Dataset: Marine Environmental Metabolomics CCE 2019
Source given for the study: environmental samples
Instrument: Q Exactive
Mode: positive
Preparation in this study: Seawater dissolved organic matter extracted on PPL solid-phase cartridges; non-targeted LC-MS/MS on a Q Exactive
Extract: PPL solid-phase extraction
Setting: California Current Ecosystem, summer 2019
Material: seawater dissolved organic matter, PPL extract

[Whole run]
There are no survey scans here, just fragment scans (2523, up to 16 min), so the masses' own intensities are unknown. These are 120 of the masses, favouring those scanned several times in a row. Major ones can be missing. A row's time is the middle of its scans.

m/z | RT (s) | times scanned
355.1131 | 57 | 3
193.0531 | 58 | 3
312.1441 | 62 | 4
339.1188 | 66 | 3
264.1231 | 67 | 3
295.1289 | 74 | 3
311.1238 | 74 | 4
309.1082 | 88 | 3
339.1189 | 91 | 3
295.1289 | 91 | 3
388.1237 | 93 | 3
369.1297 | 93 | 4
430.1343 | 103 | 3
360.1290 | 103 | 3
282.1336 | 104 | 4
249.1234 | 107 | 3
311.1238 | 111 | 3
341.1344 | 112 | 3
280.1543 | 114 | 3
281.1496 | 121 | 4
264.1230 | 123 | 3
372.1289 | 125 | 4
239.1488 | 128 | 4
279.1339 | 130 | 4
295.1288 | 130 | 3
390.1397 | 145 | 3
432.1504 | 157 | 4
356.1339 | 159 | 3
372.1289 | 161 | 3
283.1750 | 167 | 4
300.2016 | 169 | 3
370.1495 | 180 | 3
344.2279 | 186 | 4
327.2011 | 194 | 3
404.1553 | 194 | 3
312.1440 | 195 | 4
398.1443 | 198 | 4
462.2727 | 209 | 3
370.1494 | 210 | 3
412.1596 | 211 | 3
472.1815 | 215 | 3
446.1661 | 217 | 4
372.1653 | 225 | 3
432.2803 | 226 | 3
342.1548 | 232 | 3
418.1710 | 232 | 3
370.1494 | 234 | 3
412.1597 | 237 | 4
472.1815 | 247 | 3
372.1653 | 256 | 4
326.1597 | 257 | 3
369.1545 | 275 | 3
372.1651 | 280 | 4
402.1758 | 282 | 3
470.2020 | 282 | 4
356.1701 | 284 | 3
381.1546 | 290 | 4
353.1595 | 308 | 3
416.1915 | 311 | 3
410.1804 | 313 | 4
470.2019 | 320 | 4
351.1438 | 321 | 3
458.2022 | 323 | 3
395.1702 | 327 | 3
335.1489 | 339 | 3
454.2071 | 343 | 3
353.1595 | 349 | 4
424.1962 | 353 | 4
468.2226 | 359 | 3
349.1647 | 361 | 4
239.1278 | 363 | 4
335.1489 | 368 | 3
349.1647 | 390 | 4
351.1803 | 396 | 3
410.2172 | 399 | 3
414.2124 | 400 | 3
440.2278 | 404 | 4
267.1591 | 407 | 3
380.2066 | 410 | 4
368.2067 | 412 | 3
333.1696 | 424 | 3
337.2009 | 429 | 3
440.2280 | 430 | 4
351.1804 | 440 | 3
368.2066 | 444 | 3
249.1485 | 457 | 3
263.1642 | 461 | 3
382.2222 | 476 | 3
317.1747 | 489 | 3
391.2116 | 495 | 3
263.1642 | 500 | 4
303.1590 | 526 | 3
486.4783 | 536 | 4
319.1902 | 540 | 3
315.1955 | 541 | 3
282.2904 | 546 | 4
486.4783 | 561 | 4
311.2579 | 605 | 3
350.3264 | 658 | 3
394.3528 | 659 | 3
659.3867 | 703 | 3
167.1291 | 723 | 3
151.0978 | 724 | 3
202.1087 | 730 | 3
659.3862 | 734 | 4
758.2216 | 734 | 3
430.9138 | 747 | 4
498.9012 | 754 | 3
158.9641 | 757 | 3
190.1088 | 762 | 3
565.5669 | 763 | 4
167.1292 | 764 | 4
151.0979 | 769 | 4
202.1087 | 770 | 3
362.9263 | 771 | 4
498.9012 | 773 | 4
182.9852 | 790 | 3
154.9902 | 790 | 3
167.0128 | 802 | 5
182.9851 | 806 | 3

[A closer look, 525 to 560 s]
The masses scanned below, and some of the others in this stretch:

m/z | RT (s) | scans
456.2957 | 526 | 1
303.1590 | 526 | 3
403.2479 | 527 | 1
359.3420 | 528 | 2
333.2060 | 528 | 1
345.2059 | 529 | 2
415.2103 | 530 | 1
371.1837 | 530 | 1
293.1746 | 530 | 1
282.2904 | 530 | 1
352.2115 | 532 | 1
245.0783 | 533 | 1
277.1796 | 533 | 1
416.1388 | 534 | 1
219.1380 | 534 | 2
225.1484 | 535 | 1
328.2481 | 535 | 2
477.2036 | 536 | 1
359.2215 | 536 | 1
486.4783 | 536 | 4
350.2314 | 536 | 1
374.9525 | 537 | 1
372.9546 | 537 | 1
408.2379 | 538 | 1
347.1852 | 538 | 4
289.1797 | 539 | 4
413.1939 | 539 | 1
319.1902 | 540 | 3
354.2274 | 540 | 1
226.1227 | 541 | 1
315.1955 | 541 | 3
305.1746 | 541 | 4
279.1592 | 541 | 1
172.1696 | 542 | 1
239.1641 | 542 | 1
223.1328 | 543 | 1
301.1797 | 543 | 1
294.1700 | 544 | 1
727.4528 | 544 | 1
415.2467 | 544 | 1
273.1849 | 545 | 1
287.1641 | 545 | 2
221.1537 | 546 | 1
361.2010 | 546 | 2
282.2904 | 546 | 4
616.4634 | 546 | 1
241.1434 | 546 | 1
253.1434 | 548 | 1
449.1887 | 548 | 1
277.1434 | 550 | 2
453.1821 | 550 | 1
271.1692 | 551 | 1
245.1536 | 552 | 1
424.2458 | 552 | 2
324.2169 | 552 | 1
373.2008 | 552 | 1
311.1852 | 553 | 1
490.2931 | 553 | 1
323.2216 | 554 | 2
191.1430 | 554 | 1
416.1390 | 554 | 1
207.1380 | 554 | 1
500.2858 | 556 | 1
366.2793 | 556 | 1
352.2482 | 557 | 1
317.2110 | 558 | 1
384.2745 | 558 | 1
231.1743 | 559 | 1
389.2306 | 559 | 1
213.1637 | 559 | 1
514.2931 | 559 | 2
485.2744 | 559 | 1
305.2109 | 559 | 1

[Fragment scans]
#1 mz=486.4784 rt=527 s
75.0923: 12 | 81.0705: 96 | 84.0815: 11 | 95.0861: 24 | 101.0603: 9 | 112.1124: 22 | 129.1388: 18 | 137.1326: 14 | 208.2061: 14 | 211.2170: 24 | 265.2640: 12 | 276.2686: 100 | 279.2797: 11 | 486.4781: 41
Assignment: C32H60N3+; most likely C32H59N3 as [M+H]+. No structure assigned. (p = 0.78).
Chance of each structure for C32H59N3 [M+H]+:
  7% CC(C)=CCCC(C)=CCCC(C)=CCNCCCCNCCCNCC=C(C)CCC=C(C)C (in silico)
  3% CC(C)=CCCC(C)=CCCC(C)=CCNCCCCN(CC=C(C)CCC=C(C)C)CCCN (in silico)
  90% none of these

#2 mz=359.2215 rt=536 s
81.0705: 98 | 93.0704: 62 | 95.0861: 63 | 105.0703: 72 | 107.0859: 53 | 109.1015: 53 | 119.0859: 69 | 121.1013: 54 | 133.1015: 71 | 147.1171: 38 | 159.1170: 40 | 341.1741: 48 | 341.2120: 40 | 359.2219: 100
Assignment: Composition C22H31O4+; not identified further. (p = 1.00)

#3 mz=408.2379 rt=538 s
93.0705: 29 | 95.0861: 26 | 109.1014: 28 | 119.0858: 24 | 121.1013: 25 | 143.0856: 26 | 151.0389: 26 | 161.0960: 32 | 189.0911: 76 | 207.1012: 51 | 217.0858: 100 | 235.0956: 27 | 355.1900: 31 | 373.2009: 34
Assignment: C22H34NO6+; most likely C22H30O6 as [M+NH4]+. No structure assigned. (p = 0.98)

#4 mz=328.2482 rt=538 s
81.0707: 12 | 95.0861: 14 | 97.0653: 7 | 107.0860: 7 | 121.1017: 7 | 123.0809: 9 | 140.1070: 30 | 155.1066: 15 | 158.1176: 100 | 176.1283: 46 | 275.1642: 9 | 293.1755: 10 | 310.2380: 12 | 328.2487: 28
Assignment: Neutral losses: H2O to 310.2380. Likely CC(C)CC1NC(=O)CCCCCCCC(C)OC(=O)CC1O or a close isomer (C18H33NO4, [M+H]+). (p = 0.73)

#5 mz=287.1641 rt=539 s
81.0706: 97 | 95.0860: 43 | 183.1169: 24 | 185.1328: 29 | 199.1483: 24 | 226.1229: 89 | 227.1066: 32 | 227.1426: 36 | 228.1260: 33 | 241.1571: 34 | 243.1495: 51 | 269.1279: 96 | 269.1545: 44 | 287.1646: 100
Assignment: Composition C18H23O3+; not identified further. (p = 1.00)

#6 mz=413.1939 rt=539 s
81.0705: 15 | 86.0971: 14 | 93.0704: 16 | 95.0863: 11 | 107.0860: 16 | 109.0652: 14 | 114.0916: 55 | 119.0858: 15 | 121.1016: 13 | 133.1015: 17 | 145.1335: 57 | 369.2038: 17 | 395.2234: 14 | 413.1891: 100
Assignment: Appears at about the same time as scan 3, and together they fit one molecule, C22H30O6, as [M+NH4]+ there and [M+Na]+ here. Going by this scan only: Low-mass fragments fit 119.0858 C9H11+, 114.0916 C6H12NO+, 107.0860 C8H11+, 93.0704 C7H9+, 81.0705 C6H9+. No formula scored well. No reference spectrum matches.

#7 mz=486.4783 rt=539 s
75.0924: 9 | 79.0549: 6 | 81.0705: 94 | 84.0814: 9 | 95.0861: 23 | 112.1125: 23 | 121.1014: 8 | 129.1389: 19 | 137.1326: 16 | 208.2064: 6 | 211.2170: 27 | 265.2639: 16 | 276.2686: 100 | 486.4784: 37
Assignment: C32H60N3+; most likely C32H59N3 as [M+H]+. No structure assigned. (p = 0.79).
Chance of each structure for C32H59N3 [M+H]+:
  7% CC(C)=CCCC(C)=CCCC(C)=CCNCCCCNCCCNCC=C(C)CCC=C(C)C (in silico)
  3% CC(C)=CCCC(C)=CCCC(C)=CCNCCCCN(CC=C(C)CCC=C(C)C)CCCN (in silico)
  90% none of these

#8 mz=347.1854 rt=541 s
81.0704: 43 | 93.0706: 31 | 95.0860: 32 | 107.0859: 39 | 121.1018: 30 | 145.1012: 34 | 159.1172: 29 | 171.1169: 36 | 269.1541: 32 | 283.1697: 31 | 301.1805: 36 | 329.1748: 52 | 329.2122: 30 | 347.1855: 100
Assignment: Neutral losses: CH2O2 to 301.1805, CH2O2 + H2O to 283.1697. Composition C20H27O5+; not identified further. (p = 1.00)

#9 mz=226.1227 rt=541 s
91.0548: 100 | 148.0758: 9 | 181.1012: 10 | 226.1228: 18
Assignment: Composition C15H16NO+; not identified further. (p = 1.00)

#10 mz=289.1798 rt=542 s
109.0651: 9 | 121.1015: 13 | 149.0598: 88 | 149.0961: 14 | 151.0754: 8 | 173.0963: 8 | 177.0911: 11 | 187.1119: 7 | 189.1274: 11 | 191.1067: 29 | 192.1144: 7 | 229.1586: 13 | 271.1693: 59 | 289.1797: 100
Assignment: Neutral losses: H2O to 271.1693, C2H4O2 to 229.1586. C18H25O3+; most likely C18H24O3 as [M+H]+. No structure assigned. (p = 0.90)

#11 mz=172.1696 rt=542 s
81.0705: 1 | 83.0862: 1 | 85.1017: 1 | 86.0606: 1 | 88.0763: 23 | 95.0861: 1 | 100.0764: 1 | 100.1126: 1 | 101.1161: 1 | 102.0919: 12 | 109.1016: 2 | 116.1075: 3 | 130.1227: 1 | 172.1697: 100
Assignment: C10H22NO+; most likely C10H21NO as [M+H]+. No structure assigned. (p = 1.00).
Chance of each structure for C10H21NO [M+H]+:
  20% Decanamide, CCCCCCCCCC(N)=O
  80% none of these

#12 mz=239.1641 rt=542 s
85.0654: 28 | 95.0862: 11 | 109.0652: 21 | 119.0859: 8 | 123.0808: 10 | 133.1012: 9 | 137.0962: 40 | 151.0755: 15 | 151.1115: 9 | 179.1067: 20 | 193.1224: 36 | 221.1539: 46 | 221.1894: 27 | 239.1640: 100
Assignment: C14H23O3+; most likely C14H22O3 as [M+H]+. No structure assigned. (p = 0.97)

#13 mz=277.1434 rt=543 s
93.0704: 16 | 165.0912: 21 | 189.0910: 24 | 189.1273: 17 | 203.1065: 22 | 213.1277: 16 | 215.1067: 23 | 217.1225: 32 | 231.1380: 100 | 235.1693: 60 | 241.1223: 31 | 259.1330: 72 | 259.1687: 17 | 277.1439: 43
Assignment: Composition C16H21O4+; not identified further. (p = 1.00)

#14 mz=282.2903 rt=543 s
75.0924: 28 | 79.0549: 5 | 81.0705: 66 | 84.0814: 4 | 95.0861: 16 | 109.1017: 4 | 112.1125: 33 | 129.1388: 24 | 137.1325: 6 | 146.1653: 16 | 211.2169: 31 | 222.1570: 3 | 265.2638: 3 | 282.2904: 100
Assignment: C17H36N3+; most likely C17H35N3 as [M+H]+. No structure assigned. (p = 0.98).
Chance of each structure for C17H35N3 [M+H]+:
  8% CC(C)=CCCC(C)=CCNCCCNCCCCN (in silico)
  6% CC(C)=CCCC(C)=CCNCCCCNCCCN (in silico)
  86% none of these

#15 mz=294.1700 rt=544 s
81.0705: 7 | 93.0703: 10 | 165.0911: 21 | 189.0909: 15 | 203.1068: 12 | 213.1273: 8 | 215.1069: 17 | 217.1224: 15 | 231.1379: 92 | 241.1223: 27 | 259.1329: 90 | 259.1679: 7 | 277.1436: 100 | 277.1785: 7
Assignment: C16H24NO4+; most likely C16H20O4 as [M+NH4]+. No structure assigned. (p = 0.98).
Chance of each structure for C16H20O4 [M+NH4]+:
  24% CC1=C(C)C(=O)C(CCC2(C)CCC(=O)O2)=C(C)C1=O
  16% CC(=CCC1=C(C)C(=O)C(C)=C(C)C1=O)CCC(=O)O
  60% none of these

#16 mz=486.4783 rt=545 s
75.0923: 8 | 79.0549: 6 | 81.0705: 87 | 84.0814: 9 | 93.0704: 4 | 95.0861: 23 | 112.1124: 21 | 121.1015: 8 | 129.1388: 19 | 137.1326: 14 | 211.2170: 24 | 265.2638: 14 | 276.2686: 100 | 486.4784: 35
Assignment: C32H60N3+; most likely C32H59N3 as [M+H]+. No structure assigned. (p = 0.79).
Chance of each structure for C32H59N3 [M+H]+:
  7% CC(C)=CCCC(C)=CCCC(C)=CCNCCCCNCCCNCC=C(C)CCC=C(C)C (in silico)
  3% CC(C)=CCCC(C)=CCCC(C)=CCNCCCCN(CC=C(C)CCC=C(C)C)CCCN (in silico)
  90% none of these

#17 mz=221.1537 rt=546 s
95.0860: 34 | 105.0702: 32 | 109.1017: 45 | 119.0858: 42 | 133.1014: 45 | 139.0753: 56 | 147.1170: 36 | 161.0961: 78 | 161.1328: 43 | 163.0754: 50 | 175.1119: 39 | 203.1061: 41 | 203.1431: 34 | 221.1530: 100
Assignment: Elutes with scan 12, and together they fit one molecule, C14H22O3, as [M+H]+ there and [M+H-H2O]+ here. The ion is then C14H21O2+.

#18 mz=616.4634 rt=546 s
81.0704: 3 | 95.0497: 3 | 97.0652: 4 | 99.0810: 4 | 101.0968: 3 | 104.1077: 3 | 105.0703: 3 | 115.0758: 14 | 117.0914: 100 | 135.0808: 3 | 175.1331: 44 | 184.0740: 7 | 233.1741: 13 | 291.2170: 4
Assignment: PPG (10), CC(O)COC(C)COC(C)COC(C)COC(C)COC(C)COC(C)COC(C)COC(C)COC(C)CO or a close isomer (C30H62O11, [M+NH4]+). (p = 0.92). Class: Organooxygen compounds.
Chance of each structure for C30H62O11 [M+NH4]+:
  46% PPG (10), CC(O)COC(C)COC(C)COC(C)COC(C)COC(C)COC(C)COC(C)COC(C)COC(C)CO
  10% CC(O)COC(C)COC(C)COC(C)COC(C)COCC(C)OCC(C)OCC(C)OCC(C)OCC(C)O
  44% none of these

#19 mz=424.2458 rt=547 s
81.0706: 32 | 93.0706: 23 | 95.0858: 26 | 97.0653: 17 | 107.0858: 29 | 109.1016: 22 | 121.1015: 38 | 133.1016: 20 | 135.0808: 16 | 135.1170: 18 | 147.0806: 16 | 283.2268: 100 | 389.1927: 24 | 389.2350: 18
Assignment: Lipid: LPE 14:1 (C19H38NO7P, [M+H]+).

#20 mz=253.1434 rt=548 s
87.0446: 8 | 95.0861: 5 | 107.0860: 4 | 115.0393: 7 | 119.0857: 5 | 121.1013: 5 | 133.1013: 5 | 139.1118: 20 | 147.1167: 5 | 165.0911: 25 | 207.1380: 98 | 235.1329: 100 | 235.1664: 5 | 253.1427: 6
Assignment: C14H21O4+; most likely C14H20O4 as [M+H]+. No structure assigned. (p = 0.96)

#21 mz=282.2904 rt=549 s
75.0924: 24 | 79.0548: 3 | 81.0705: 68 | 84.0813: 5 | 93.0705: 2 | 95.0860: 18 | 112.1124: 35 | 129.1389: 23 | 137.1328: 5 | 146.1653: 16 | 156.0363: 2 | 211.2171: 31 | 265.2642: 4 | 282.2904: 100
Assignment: C17H36N3+; most likely C17H35N3 as [M+H]+. No structure assigned. (p = 0.99).
Chance of each structure for C17H35N3 [M+H]+:
  8% CC(C)=CCCC(C)=CCNCCCNCCCCN (in silico)
  6% CC(C)=CCCC(C)=CCNCCCCNCCCN (in silico)
  86% none of these

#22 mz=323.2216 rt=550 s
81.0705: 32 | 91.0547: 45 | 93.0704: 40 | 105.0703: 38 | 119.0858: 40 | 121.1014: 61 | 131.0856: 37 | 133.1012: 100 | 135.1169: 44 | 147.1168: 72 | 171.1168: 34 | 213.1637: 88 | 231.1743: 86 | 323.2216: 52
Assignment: Composition C19H31O4+; not identified further. (p = 1.00)

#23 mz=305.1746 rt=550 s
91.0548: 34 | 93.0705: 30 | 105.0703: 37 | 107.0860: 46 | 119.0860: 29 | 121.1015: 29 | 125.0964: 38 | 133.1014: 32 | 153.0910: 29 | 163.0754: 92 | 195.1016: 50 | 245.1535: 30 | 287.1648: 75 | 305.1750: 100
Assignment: Composition C18H25O4+; not identified further. (p = 1.00)

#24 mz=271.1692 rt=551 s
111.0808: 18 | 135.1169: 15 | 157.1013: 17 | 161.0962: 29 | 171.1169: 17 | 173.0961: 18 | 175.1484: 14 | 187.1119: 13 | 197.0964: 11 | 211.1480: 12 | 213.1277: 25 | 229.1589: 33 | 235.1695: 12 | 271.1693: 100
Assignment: Composition C18H23O2+; not identified further. (p = 1.00)

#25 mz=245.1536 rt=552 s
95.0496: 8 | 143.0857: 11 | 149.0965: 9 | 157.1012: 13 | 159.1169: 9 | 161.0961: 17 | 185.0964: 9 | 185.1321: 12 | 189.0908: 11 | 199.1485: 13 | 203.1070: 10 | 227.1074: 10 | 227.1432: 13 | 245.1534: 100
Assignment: Composition C16H21O2+; not identified further. (p = 1.00)

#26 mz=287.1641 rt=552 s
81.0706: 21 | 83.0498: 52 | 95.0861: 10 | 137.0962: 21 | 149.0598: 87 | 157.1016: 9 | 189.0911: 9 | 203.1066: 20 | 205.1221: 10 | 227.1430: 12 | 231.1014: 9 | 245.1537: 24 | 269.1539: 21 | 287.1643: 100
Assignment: Composition C18H23O3+; not identified further. (p = 1.00)

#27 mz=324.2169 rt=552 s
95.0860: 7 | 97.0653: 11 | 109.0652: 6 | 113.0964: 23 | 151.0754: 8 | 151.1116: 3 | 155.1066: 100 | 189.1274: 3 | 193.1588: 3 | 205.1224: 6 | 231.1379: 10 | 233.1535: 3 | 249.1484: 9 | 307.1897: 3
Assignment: C18H30NO4+; most likely C18H26O4 as [M+NH4]+. No structure assigned. (p = 0.97)

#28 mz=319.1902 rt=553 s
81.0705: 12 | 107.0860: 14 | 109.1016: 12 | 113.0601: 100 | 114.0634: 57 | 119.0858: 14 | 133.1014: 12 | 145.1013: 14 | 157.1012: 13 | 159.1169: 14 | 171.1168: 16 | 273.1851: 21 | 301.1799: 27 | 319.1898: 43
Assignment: Composition C19H27O4+; not identified further. (p = 1.00)

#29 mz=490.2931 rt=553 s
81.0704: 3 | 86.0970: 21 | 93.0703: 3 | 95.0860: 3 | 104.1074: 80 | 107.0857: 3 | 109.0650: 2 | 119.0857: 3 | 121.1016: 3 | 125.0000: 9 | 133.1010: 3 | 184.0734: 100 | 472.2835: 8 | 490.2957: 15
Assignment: Fragments are those of a lysophosphatidylcholine. Mass fits LPC 16:3, C24H44NO7P, as [M+H]+. The chain is known only by its carbons and double bonds.

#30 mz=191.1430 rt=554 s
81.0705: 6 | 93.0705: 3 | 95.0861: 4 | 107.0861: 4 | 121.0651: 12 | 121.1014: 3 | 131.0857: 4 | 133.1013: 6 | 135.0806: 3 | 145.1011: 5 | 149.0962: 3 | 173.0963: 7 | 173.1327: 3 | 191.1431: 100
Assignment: Composition C13H19O+; not identified further. (p = 1.00)

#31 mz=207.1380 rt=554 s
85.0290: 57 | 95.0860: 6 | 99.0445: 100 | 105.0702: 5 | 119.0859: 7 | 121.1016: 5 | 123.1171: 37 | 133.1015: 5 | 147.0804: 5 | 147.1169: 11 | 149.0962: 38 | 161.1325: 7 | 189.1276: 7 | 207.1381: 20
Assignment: Composition C13H19O2+; not identified further. (p = 0.99)

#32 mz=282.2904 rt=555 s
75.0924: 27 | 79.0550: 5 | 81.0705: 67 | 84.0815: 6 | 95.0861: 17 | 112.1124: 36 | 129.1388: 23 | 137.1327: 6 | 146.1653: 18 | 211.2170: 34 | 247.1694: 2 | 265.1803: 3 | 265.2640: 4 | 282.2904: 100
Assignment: C17H36N3+; most likely C17H35N3 as [M+H]+. No structure assigned. (p = 0.99).
Chance of each structure for C17H35N3 [M+H]+:
  8% CC(C)=CCCC(C)=CCNCCCNCCCCN (in silico)
  6% CC(C)=CCCC(C)=CCNCCCCNCCCN (in silico)
  86% none of these

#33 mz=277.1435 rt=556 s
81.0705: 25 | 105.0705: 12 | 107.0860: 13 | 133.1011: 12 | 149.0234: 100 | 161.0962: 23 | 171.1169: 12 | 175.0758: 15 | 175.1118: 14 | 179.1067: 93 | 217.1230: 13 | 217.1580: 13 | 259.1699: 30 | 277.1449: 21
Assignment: Composition C16H21O4+; not identified further. (p = 1.00)

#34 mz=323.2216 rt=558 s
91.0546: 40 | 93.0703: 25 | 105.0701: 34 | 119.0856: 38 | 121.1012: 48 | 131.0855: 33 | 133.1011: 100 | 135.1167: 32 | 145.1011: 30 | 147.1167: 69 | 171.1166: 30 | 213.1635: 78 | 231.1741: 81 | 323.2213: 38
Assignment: Composition C19H31O4+; not identified further. (p = 1.00)

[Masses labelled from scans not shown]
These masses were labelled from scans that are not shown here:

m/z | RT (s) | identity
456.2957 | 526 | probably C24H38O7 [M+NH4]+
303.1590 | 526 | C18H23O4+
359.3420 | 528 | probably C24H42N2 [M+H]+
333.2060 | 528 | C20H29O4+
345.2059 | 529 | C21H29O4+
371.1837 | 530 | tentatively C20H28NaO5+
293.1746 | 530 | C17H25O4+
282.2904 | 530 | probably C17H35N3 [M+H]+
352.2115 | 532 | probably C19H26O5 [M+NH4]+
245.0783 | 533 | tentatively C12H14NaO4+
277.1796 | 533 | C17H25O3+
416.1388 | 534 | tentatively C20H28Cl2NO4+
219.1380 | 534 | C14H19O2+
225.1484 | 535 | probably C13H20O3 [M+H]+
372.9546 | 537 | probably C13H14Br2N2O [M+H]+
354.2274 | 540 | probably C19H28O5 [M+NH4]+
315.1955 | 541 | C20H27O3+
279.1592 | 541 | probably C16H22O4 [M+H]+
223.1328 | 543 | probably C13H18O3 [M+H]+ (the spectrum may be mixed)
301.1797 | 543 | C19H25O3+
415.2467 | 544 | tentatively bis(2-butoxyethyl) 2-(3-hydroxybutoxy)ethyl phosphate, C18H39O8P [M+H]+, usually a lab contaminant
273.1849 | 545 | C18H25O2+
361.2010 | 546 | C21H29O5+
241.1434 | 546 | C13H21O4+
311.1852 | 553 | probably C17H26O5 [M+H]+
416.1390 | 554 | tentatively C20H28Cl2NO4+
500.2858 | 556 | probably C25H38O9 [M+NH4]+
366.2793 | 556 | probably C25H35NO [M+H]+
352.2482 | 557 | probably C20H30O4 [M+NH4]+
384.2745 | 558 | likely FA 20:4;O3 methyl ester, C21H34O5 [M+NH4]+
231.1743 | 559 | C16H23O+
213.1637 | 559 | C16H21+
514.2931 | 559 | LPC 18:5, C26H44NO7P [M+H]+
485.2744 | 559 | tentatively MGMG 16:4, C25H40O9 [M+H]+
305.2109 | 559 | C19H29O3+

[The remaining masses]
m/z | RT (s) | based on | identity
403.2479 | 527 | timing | probably [M+H-2H2O]+ of the molecule that gives 456.2957 (C24H38O7)
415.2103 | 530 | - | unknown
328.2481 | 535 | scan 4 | likely CC(C)CC1NC(=O)CCCCCCCC(C)OC(=O)CC1O or an isomer, C18H33NO4 [M+H]+
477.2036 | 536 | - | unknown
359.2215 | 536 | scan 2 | C22H31O4+
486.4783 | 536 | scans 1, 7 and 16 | probably C32H59N3 [M+H]+
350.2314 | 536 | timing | probably [M+Na]+ of the molecule that gives 328.2481 (likely CC(C)CC1NC(=O)CCCCCCCC(C)OC(=O)CC1O or an isomer)
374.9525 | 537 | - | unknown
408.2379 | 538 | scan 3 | probably C22H30O6 [M+NH4]+
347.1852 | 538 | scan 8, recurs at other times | C20H27O5+ (perhaps background, or a peak's tail)
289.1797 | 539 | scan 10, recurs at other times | probably C18H24O3 [M+H]+ (perhaps background, or a peak's tail)
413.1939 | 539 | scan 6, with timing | probably [M+Na]+ of the molecule that gives 408.2379 (C22H30O6)
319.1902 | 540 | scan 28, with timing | probably [M+H-H2O]+ of the molecule that gives 354.2274 (C19H28O5)
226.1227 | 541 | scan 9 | C15H16NO+
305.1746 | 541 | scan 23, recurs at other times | C18H25O4+ (perhaps background, or a peak's tail)
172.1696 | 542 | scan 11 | probably C10H21NO [M+H]+
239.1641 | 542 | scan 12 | probably C14H22O3 [M+H]+
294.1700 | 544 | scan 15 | probably C16H20O4 [M+NH4]+
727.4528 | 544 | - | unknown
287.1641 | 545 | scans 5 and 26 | C18H23O3+
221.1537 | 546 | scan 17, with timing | probably [M+H-H2O]+ of the molecule that gives 239.1641 (C14H22O3)
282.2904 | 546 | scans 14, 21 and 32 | probably C17H35N3 [M+H]+
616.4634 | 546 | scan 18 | PPG (10) or an isomer, C30H62O11 [M+NH4]+, usually a lab contaminant
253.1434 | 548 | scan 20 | probably C14H20O4 [M+H]+
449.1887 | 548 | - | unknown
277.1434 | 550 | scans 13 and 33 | C16H21O4+
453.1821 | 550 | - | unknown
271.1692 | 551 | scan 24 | C18H23O2+
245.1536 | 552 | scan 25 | C16H21O2+
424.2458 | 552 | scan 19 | LPE 14:1, C19H38NO7P [M+H]+
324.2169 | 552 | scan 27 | probably C18H26O4 [M+NH4]+
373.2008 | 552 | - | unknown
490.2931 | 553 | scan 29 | LPC 16:3, C24H44NO7P [M+H]+
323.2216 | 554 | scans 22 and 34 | C19H31O4+
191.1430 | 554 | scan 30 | C13H19O+
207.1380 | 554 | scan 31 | C13H19O2+
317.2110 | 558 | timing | probably [M+H-H2O]+ of the molecule that gives 352.2482 (C20H30O4)
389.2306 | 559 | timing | probably [M+Na]+ of the molecule that gives 384.2745 (likely FA 20:4;O3 methyl ester)

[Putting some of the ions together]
- At 526 s, 2 masses probably come from one molecule, C24H38O7: 456.2957 [M+NH4]+ and 403.2479 [M+H-2H2O]+.
- At 535 s, 2 masses probably come from one molecule, likely CC(C)CC1NC(=O)CCCCCCCC(C)OC(=O)CC1O or an isomer (C18H33NO4): 328.2481 [M+H]+ and 350.2314 [M+Na]+.
- At 538 s, 2 masses probably come from one molecule, C22H30O6: 408.2379 [M+NH4]+ and 413.1939 [M+Na]+.
- At 540 s, 2 masses probably come from one molecule, C19H28O5: 354.2274 [M+NH4]+ and 319.1902 [M+H-H2O]+.
- At 542 s, 2 masses probably come from one molecule, C14H22O3: 239.1641 [M+H]+ and 221.1537 [M+H-H2O]+.
- At 557 s, 2 masses probably come from one molecule, C20H30O4: 352.2482 [M+NH4]+ and 317.2110 [M+H-H2O]+.
- At 558 s, 2 masses probably come from one molecule, likely FA 20:4;O3 methyl ester (C21H34O5): 384.2745 [M+NH4]+ and 389.2306 [M+Na]+.